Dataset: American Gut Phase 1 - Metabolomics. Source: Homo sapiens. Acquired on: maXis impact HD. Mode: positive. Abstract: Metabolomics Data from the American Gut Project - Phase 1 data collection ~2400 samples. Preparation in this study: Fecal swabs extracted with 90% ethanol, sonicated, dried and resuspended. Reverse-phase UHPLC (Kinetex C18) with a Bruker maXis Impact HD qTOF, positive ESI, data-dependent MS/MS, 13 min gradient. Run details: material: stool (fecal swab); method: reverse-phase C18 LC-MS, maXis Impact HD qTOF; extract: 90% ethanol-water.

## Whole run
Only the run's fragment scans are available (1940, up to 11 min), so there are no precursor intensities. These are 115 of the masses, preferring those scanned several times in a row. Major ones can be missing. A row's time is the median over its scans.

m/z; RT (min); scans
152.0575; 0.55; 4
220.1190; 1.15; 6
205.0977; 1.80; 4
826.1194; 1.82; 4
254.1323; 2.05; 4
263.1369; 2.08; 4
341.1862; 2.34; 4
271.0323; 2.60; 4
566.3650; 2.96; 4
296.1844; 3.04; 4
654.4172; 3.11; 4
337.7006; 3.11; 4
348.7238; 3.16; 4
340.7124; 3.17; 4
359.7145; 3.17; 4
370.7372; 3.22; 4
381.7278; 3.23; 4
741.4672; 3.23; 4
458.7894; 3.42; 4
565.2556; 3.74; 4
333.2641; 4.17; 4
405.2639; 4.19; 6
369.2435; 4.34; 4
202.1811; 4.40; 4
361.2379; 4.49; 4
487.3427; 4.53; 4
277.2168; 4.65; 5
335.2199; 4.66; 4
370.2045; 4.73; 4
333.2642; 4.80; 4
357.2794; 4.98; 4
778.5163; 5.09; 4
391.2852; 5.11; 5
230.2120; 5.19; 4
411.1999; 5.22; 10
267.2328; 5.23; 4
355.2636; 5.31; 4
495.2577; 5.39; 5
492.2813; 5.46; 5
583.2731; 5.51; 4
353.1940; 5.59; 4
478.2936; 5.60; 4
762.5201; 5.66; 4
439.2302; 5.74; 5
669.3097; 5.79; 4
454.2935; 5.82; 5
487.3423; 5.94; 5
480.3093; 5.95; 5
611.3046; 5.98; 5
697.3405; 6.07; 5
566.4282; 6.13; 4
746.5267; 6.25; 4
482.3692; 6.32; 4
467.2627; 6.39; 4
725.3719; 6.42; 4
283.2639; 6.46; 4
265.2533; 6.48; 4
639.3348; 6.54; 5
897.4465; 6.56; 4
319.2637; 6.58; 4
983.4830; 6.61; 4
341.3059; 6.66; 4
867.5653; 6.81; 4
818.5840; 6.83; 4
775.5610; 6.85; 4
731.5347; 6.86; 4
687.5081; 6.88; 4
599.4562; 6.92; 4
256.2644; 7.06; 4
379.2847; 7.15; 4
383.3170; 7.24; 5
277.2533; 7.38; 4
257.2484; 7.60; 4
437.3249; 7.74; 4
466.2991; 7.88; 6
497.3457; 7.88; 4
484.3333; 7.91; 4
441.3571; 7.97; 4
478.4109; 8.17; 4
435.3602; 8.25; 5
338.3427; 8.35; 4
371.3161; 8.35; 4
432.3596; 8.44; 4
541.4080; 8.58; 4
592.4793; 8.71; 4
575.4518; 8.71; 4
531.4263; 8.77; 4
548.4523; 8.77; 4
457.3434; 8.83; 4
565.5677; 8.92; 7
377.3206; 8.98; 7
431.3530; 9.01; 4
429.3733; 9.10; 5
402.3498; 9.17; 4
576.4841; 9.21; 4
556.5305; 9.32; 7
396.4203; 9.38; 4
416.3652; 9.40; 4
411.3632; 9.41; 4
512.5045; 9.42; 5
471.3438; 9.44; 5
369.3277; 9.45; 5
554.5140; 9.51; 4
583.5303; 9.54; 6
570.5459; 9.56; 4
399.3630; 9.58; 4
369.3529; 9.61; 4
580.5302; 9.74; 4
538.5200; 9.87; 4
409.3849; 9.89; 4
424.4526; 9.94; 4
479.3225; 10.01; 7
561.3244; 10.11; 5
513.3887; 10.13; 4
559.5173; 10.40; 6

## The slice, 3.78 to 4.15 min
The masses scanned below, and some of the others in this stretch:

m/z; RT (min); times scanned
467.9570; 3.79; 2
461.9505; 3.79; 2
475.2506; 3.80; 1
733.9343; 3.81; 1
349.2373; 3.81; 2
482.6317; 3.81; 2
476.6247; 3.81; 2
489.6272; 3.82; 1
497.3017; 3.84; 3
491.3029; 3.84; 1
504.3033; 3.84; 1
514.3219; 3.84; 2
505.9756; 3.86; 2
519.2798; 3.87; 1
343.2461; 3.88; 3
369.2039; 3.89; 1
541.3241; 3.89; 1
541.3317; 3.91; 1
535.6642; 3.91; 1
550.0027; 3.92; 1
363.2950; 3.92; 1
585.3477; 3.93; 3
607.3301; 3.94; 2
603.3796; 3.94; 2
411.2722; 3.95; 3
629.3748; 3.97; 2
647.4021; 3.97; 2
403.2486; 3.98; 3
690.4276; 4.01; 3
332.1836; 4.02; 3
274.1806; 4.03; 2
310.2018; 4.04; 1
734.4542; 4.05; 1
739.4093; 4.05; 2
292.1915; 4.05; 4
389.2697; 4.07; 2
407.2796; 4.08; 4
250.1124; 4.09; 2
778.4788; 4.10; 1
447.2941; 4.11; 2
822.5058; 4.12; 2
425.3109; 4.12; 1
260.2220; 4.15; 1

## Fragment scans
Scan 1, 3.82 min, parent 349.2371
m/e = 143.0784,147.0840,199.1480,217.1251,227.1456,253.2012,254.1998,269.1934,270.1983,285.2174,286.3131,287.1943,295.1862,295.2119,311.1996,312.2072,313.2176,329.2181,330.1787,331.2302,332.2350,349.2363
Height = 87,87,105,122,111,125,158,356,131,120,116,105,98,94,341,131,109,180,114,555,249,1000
Neutral losses: 2 H2O to 313.2176. Formula: undetermined. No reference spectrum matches.

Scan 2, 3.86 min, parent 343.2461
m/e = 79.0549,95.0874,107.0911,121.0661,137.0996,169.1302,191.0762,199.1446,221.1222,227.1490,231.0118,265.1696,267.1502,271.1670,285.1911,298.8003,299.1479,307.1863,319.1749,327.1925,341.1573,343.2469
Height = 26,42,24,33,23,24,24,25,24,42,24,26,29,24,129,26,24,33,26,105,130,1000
Fragments with one fitting formula: 79.0549 C6H7+. Formula: undetermined. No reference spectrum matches.

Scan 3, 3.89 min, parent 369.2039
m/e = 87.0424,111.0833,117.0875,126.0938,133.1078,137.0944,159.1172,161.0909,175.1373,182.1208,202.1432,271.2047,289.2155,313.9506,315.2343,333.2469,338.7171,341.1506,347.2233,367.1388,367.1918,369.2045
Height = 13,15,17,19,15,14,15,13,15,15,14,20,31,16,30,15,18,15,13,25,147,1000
Ion formula probably C21H30NaO4+.

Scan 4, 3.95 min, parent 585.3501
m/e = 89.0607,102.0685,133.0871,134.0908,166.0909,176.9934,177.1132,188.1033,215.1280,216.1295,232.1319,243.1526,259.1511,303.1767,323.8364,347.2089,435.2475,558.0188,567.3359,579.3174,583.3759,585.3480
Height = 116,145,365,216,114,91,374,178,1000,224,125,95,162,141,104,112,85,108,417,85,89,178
Ion formula probably C27H53O13+. A better scan would help confirm this.
Annotated peaks: m/z 89.0607 C4H9O2+; m/z 133.0871 C6H13O3+; m/z 177.1132 C8H17O4+; m/z 215.1280 C11H19O4+; m/z 303.1767 C22H23O+; m/z 347.2089 C17H31O7+; m/z 585.3480 precursor
Structure candidates for C27H52O13 [M+H]+, most likely first: 0.31 C#CCOCCOCCOCCOCCOCCOCCOCCOCCOCCOCCOCCOCCO; 0.69 none of these

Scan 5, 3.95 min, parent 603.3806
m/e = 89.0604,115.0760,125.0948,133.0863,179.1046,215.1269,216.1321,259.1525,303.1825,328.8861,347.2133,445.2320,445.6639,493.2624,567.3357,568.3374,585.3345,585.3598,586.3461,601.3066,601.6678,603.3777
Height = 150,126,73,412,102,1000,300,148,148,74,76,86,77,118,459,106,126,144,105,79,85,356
Fragments with one fitting formula: 133.0863 C6H13O3+, 115.0760 C6H11O2+, 89.0604 C4H9O2+. Often a marker: 133.0863 (polyethylene glycol unit), 89.0604 (polyethylene glycol unit); isomers are possible. Formula: undetermined. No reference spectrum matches.

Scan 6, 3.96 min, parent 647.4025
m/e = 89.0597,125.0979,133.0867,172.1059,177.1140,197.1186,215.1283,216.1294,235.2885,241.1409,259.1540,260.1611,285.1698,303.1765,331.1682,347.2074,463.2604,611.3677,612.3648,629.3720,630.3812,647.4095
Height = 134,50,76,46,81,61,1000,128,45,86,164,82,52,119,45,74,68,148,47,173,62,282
Fragments with one fitting formula: 133.0867 C6H13O3+, 89.0597 C4H9O2+. Formula: undetermined. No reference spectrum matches.

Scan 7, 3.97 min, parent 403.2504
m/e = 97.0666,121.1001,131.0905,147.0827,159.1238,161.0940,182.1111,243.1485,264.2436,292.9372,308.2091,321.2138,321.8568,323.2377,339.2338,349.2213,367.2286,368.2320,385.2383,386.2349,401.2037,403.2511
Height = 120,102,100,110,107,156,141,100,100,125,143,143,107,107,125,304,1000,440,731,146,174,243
The ion is C24H35O5+. A better scan would help confirm this.

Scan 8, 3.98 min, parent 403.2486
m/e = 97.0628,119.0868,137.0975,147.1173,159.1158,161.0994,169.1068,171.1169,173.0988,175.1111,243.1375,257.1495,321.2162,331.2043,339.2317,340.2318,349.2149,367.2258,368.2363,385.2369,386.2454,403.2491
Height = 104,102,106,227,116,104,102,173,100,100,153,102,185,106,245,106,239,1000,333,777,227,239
C24H35O5+; most likely C24H34O5 as [M+H]+. No structure assigned.

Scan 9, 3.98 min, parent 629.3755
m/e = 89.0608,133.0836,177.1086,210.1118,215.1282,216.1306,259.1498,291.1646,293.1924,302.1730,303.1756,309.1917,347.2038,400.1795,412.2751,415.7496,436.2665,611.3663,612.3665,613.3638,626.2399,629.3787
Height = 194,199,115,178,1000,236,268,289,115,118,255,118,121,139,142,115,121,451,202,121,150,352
Ion formula probably C29H57O14+. A better scan would help confirm this.
Annotated peaks: m/z 89.0608 C4H9O2+; m/z 215.1282 C11H19O4+; m/z 259.1498 C20H19+; m/z 293.1924 C21H25O+; m/z 303.1756 C22H23O+; m/z 309.1917 C14H29O7+; m/z 611.3663 C29H55O13+; m/z 629.3787 precursor
Structure candidates for C29H56O14 [M+H]+, most likely first: 0.24 C#CCOCCOCCOCCOCCOCCOCCOCCOCCOCCOCCOCCOCCOCCO; 0.76 none of these

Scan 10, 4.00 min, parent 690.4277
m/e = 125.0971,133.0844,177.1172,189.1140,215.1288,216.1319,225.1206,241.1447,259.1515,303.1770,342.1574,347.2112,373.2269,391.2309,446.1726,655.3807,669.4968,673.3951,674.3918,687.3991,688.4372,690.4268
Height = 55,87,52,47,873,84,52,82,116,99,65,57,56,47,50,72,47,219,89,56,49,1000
C31H64NO15+; most likely C31H60O15 as [M+NH4]+. No structure assigned. A better scan would help confirm this.
Annotated peaks: m/z 125.0971 C8H13O+; m/z 215.1288 C11H19O4+; m/z 241.1447 C13H21O4+; m/z 342.1574 C16H24NO7+; m/z 690.4268 precursor
Structure candidates for C31H60O15 [M+NH4]+, most likely first: 0.16 O=C(O)CCCCCCCC(=O)OCCOCCOCCOCCOCCOCCOCCOCCOCCOCCOCCO (in silico); 0.84 none of these

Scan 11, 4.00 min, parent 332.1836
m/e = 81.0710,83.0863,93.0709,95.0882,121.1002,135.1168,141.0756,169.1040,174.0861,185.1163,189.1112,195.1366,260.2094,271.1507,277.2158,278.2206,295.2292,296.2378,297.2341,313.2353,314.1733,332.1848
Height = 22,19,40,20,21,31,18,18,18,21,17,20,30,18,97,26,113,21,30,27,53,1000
Ion formula probably C17H27NNaO4+.

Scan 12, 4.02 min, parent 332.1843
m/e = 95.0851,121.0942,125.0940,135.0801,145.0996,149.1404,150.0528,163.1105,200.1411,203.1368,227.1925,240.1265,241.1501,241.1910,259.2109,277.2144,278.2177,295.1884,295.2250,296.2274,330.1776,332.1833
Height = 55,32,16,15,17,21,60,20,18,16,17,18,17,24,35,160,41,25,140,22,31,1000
The ion is C17H27NNaO4+. This ion alone may not settle the call.

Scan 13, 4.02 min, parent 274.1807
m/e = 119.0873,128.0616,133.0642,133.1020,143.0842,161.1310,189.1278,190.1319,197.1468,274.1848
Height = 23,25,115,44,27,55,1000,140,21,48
The ion is C17H24NO2+. This ion alone may not settle the call.
Annotated peaks: m/z 133.1020 C10H13+; m/z 189.1278 C13H17O+

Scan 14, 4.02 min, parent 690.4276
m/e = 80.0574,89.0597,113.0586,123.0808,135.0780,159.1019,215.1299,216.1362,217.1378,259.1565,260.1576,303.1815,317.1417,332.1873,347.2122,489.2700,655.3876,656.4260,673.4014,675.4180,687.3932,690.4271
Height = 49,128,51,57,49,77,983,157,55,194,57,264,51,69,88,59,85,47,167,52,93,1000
Ion formula probably C31H64NO15+. This ion alone may not settle the call.

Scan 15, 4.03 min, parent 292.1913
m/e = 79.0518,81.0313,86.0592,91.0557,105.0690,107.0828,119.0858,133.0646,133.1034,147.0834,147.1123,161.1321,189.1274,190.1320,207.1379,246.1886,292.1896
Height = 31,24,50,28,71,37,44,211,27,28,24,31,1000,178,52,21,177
The ion is C17H26NO3+. This ion alone may not settle the call.
Annotated peaks: m/z 119.0858 C9H11+; m/z 133.0646 C9H9O+; m/z 189.1274 C13H17O+; m/z 207.1379 C13H19O2+; m/z 292.1896 precursor

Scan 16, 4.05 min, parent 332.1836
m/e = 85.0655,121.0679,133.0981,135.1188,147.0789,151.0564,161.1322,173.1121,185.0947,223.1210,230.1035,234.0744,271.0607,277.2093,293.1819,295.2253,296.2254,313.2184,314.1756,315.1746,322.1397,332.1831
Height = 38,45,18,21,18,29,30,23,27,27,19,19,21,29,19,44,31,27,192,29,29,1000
The ion is C17H27NNaO4+. This ion alone may not settle the call.

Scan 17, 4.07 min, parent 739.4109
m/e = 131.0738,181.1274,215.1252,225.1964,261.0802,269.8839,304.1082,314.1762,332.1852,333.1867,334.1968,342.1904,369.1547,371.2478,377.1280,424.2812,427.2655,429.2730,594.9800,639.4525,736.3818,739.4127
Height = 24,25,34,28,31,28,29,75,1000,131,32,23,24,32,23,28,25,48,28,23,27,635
C33H64NaO16+; most likely C33H64O16 as [M+Na]+. No structure assigned. This ion alone may not settle the call.
Annotated peaks: m/z 429.2730 C19H41O10+; m/z 739.4127 precursor

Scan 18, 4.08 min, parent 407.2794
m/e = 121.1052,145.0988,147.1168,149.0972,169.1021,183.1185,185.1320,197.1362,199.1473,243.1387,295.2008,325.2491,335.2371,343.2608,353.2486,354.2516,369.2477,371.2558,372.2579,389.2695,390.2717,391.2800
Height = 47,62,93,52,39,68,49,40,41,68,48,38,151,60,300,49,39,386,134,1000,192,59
C24H39O5+; most likely C24H38O5 as [M+H]+. No structure assigned. A better scan would help confirm this.
Annotated peaks: m/z 147.1168 C11H15+; m/z 149.0972 C10H13O+; m/z 335.2371 C24H31O+; m/z 353.2486 C24H33O2+; m/z 389.2695 C24H37O4+
Structure candidates for C24H38O5 [M+H]+, most likely first: 0.09 3-alpha-7-beta-12-keto, CC(CCC(=O)O)C1CCC2C3C(O)CC4CC(O)CCC4(C)C3CC(=O)C12C; 0.07 3alpha,12beta-Dihydroxy-11-oxo-5beta-cholan-24-oic Acid, CC(CCC(=O)O)C1CCC2C3CCC4CC(O)CCC4(C)C3C(=O)C(O)C12C; 0.06 3alpha,9alpha-Dihydroxy-11-oxo-5beta-cholan-24-oic Acid, CC(CCC(=O)O)C1CCC2C3CCC4CC(O)CCC4(C)C3(O)C(=O)CC12C; 0.04 CC(CCC(=O)O)C1CCC2C3CCC4CC(O)CCC4(C)C3C(O)C(=O)C12C; 0.03 7-Ketodeoxycholic acid, CC(CCC(=O)O)C1CCC2C3C(=O)CC4CC(O)CCC4(C)C3CC(O)C12C; 0.71 none of these

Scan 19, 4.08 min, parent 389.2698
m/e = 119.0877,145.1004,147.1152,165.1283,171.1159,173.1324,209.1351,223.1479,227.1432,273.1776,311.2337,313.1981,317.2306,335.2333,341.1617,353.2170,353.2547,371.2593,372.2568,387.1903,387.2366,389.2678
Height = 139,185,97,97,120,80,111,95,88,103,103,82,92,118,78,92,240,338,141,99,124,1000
The ion is C24H37O4+.

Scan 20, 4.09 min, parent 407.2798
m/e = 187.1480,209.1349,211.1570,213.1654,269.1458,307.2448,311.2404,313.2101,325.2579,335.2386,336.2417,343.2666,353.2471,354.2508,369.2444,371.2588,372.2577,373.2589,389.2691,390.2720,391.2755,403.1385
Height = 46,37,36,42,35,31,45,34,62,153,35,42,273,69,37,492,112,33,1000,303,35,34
[M+H]+ of C24H38O5; best candidate, uncertain: 3-alpha-7-beta-12-keto, CC(CCC(=O)O)C1CCC2C3C(O)CC4CC(O)CCC4(C)C3CC(=O)C12C. Likely class: Steroids and steroid derivatives.
Annotated peaks: m/z 187.1480 C14H19+; m/z 213.1654 C16H21+; m/z 335.2386 C24H31O+; m/z 353.2471 C24H33O2+; m/z 371.2588 C24H35O3+; m/z 389.2691 C24H37O4+
Structure candidates for C24H38O5 [M+H]+, most likely first: 0.54 3-alpha-7-beta-12-keto, CC(CCC(=O)O)C1CCC2C3C(O)CC4CC(O)CCC4(C)C3CC(=O)C12C; 0.05 3alpha,12beta-Dihydroxy-11-oxo-5beta-cholan-24-oic Acid, CC(CCC(=O)O)C1CCC2C3CCC4CC(O)CCC4(C)C3C(=O)C(O)C12C; 0.04 CC(CCC(=O)O)C1CC(=O)C2C3CCC4CC(O)CCC4(C)C3CC(O)C12C; 0.37 none of these

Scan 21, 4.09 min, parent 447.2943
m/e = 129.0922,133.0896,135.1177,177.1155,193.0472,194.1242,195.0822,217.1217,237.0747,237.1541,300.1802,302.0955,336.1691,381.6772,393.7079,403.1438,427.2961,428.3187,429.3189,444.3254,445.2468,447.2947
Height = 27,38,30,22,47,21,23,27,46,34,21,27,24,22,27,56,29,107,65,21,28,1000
Ion formula probably C21H44NaO8+. This ion alone may not settle the call.

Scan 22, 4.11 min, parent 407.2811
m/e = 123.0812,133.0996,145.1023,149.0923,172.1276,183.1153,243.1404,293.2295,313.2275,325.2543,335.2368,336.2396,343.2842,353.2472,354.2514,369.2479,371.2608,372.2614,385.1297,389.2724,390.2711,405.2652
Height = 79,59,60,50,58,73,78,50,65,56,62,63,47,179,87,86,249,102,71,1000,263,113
C24H39O5+; most likely C24H38O5 as [M+H]+. No structure assigned.

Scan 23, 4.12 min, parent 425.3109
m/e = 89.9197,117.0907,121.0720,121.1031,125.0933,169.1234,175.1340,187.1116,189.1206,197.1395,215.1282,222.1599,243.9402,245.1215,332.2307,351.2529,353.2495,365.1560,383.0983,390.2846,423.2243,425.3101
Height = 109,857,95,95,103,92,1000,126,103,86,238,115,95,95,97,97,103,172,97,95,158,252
[M+H]+ of C21H44O8, probably PPG (7), CC(O)COC(C)COC(C)COC(C)COC(C)COC(C)COC(C)CO. Likely class: Organooxygen compounds.
Annotated peaks: m/z 117.0907 C6H13O2+; m/z 169.1234 C10H17O2+; m/z 175.1340 C9H19O3+; m/z 187.1116 C13H15O+; m/z 215.1282 C11H19O4+; m/z 425.3101 precursor
Structure candidates for C21H44O8 [M+H]+, most likely first: 0.79 PPG (7), CC(O)COC(C)COC(C)COC(C)COC(C)COC(C)COC(C)CO; 0.21 none of these

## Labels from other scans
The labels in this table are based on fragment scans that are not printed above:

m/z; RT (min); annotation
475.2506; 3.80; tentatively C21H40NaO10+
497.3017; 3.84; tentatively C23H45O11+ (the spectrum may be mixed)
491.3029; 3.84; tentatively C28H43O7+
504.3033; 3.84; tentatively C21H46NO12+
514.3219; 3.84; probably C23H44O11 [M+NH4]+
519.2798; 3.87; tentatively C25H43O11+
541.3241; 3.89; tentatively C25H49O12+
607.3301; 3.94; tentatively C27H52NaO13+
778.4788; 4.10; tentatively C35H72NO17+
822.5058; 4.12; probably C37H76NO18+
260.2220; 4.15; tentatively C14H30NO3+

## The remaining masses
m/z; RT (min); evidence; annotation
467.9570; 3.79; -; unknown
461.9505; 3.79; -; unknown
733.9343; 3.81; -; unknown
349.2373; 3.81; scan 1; unknown
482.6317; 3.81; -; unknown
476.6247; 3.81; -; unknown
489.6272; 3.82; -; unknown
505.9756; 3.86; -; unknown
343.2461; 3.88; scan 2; unknown
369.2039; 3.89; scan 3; tentatively C21H30NaO4+
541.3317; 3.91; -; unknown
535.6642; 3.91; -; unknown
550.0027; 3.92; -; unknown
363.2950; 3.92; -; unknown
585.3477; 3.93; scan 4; tentatively C27H53O13+
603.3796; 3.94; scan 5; unknown
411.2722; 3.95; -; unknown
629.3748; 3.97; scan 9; tentatively C29H57O14+
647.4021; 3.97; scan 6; unknown
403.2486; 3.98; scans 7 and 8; probably C24H34O5 [M+H]+
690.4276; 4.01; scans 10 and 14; probably C31H60O15 [M+NH4]+
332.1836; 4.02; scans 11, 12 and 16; tentatively C17H27NNaO4+
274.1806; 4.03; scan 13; probably C17H24NO2+
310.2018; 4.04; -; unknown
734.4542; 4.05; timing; probably [M+NH4]+ of the molecule that gives 739.4093 (C33H64O16)
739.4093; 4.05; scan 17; probably C33H64O16 [M+Na]+
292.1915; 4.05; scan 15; probably C17H26NO3+
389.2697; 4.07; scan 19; probably C24H37O4+
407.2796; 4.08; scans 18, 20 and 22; tentatively 3-alpha-7-beta-12-keto, C24H38O5 [M+H]+
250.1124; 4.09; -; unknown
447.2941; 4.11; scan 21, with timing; probably [M+Na]+ of the molecule that gives 425.3109 (likely PPG (7)), usually a lab contaminant
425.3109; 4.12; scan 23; likely PPG (7), C21H44O8 [M+H]+, usually a lab contaminant

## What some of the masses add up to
- At 4.05 min, 2 masses probably come from one molecule, C33H64O16: 739.4093 [M+Na]+ and 734.4542 [M+NH4]+.
- At 4.12 min, 2 masses probably come from one molecule, likely PPG (7) (C21H44O8), usually a lab contaminant: 425.3109 [M+H]+ and 447.2941 [M+Na]+.